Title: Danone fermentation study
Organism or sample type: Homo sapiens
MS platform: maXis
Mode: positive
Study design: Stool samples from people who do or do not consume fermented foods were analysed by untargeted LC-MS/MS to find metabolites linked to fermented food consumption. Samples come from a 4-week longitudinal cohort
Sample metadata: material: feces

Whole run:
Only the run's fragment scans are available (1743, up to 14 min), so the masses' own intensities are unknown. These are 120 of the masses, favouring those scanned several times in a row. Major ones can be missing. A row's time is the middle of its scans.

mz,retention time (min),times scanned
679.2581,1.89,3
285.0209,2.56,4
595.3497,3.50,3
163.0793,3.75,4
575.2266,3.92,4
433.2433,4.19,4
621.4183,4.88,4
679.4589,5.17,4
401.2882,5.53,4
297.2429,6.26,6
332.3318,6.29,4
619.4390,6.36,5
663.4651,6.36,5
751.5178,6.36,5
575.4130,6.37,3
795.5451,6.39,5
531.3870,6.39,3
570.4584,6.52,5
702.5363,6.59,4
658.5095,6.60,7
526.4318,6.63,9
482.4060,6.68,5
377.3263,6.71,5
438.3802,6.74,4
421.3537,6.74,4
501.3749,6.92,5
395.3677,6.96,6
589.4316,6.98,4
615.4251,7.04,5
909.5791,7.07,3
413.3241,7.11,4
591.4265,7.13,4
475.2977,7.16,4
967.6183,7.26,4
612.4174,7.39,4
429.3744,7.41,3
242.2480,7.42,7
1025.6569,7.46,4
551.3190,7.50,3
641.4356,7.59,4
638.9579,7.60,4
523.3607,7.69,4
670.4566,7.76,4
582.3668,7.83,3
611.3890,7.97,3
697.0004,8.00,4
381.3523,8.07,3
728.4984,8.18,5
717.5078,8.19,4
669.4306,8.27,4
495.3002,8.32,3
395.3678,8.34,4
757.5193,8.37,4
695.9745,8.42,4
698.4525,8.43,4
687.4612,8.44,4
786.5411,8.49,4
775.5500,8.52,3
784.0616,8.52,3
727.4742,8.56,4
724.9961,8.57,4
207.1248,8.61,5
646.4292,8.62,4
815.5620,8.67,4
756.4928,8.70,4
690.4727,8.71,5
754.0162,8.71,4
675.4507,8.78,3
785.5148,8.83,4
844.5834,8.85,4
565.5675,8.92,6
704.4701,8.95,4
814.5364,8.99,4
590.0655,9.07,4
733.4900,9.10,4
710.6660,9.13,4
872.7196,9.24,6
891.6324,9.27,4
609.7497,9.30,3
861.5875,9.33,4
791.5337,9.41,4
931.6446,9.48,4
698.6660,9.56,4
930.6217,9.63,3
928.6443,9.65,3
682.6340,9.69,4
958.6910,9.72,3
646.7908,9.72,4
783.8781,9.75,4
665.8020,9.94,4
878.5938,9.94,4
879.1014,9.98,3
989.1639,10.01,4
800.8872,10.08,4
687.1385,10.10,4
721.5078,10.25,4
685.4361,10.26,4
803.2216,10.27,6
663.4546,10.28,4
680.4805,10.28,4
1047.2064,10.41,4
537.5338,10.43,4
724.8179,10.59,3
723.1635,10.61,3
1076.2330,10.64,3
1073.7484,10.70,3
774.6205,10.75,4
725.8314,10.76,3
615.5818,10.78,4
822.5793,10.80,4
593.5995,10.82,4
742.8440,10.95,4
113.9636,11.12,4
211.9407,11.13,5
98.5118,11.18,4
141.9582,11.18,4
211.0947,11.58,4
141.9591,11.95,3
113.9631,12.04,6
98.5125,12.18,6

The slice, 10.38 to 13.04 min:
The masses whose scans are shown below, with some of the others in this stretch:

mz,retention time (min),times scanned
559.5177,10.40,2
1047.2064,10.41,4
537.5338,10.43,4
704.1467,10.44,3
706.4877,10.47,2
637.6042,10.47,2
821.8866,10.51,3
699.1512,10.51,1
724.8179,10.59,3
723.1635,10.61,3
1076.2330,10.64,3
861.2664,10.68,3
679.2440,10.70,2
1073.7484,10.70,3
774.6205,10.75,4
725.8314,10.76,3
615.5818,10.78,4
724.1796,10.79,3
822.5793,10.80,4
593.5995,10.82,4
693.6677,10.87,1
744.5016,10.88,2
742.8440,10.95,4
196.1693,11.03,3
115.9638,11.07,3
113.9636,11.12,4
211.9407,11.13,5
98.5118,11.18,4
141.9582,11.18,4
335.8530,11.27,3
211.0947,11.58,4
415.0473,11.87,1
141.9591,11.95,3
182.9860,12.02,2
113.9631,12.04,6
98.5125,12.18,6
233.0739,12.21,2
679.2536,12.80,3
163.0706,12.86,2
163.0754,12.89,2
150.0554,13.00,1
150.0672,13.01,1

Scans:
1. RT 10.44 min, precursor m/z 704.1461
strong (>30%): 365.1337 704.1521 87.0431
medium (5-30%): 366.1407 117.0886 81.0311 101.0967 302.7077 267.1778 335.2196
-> Fragments with one fitting formula: 101.0967 C6H13O+, 87.0431 C4H7O2+. Formula: undetermined. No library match.

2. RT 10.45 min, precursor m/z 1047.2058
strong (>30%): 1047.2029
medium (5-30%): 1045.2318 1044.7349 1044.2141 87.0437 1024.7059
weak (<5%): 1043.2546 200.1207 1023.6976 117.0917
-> Fragments with one fitting formula: 117.0917 C6H13O2+, 87.0437 C4H7O2+. Formula: undetermined. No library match.

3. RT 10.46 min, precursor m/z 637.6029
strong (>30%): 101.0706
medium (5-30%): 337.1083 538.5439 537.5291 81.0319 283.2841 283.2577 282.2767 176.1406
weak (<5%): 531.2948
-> Likely inorganic or metal-containing ion. This scan alone may not settle the call. (p = 0.63)

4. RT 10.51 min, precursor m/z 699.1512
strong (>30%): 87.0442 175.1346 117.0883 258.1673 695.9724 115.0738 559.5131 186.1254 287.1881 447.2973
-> Fragments with one fitting formula: 87.0442 C4H7O2+. Formula: undetermined. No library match.

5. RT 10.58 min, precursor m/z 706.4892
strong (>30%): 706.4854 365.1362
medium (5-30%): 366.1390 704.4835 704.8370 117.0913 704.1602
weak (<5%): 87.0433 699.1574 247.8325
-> Fragments with one fitting formula: 117.0913 C6H13O2+, 87.0433 C4H7O2+. Formula: undetermined. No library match.

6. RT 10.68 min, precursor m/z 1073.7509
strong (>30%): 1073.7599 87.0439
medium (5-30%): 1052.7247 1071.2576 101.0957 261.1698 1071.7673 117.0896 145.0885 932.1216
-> Fragments with one fitting formula: 87.0439 C4H7O2+. Formula: undetermined. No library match.

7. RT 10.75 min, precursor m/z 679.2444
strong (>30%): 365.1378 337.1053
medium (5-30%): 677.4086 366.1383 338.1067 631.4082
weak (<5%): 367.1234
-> Ion formula probably C35H35N8O5S+. This scan alone may not settle the call. (p = 0.69).
Structure candidates for C35H34N8O5S [M+H]+, most likely first: 0.13 [C-]#[N+]C(=Cc1cc2c(s1)-c1ccc(N(C)CCOC(=O)NCc3ccc(COc4nc(N)nc5nc[nH]c45)cc3)cc1C2(C)C)C(=O)OC; 0.06 COC(=O)C(C#N)=Cc1cc2c(s1)-c1ccc(N(C)CCOC(=O)NCc3ccc(COc4nc(N)nc5nc[nH]c45)cc3)cc1C2(C)C; 0.81 other

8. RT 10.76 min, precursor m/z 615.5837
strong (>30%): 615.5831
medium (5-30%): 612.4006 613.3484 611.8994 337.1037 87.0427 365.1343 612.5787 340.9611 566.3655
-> Ion formula probably C38H76N2NaO2+. Another ion of the same compound would help confirm this.

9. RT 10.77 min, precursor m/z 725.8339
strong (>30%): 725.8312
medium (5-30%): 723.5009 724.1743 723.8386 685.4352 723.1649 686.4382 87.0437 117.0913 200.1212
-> Fragments with one fitting formula: 117.0913 C6H13O2+, 87.0437 C4H7O2+. Formula: undetermined. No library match.

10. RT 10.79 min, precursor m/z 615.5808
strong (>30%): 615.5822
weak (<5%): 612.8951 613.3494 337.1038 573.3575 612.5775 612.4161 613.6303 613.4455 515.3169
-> Ion formula probably C38H76N2NaO2+. Another ion of the same compound would help confirm this.

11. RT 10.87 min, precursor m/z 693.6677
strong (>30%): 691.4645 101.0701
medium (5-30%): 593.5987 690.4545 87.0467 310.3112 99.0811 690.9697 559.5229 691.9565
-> Fragments with one fitting formula: 101.0701 C4H9N2O+, 99.0811 C6H11O+. Formula: undetermined. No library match.

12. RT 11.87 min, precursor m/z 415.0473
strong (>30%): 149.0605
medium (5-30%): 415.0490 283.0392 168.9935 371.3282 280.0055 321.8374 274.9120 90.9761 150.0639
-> Ion C15H16ClN4O6S+, likely [M+H]+ of C15H15ClN4O6S; structure open.

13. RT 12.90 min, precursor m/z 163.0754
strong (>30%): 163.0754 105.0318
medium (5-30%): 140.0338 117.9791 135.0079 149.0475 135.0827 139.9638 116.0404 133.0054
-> The ion is C10H11O2+. This scan alone may not settle the call.

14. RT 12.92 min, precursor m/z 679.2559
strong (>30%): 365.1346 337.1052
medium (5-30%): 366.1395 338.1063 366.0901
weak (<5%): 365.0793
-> Tentative formulas, best first: C26H48O18P+ 0.19. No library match.

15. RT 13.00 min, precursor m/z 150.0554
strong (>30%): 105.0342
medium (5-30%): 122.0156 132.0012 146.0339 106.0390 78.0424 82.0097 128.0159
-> The ion is C8H8NO2+. This scan alone may not settle the call. (p = 0.92).
Assigned peaks: 105.0342 = C7H5O+ (loss of CH3NO)

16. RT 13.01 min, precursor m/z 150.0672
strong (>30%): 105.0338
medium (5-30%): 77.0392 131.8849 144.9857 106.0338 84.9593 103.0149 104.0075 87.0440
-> Fragments with one fitting formula: 77.0392 C6H5+. Formula: undetermined. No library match.

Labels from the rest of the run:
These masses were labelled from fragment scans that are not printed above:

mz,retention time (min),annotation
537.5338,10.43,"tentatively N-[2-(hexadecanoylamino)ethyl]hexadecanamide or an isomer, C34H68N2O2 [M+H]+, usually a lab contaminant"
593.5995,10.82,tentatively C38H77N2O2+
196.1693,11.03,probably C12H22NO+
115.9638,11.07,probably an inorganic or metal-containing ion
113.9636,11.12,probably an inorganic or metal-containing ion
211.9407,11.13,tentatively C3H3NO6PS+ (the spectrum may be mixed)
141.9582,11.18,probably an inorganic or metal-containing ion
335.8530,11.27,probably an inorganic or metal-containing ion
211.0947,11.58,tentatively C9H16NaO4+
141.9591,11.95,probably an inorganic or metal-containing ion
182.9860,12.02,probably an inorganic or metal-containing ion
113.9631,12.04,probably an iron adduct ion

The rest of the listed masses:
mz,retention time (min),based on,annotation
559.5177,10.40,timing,"probably [M+Na]+ of the molecule that gives 537.5338 (tentatively N-[2-(hexadecanoylamino)ethyl]hexadecanamide or an isomer), usually a lab contaminant"
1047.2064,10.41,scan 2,no label
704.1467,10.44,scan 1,no label
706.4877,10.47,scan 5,no label
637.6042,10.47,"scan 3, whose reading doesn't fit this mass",no label
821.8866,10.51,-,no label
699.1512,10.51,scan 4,no label
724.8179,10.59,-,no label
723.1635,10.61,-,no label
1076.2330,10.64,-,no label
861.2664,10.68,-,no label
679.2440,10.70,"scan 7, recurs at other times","tentatively C35H35N8O5S+ (perhaps background, or a peak's tail)"
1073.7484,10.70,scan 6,no label
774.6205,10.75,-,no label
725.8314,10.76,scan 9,no label
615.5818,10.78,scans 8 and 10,tentatively C38H76N2NaO2+
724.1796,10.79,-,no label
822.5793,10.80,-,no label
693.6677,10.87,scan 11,no label
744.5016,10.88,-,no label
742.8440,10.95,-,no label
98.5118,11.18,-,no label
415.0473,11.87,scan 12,probably C15H15ClN4O6S [M+H]+
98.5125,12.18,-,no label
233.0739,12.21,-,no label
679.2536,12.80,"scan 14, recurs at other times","no label (perhaps background, or a peak's tail)"
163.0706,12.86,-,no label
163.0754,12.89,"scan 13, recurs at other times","probably C10H11O2+ (perhaps background, or a peak's tail)"
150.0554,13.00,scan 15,probably C8H8NO2+
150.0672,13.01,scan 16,no label

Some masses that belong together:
- At 10.43 min, 2 masses probably come from one molecule, tentatively N-[2-(hexadecanoylamino)ethyl]hexadecanamide or an isomer (C34H68N2O2), usually a lab contaminant: 537.5338 [M+H]+ and 559.5177 [M+Na]+.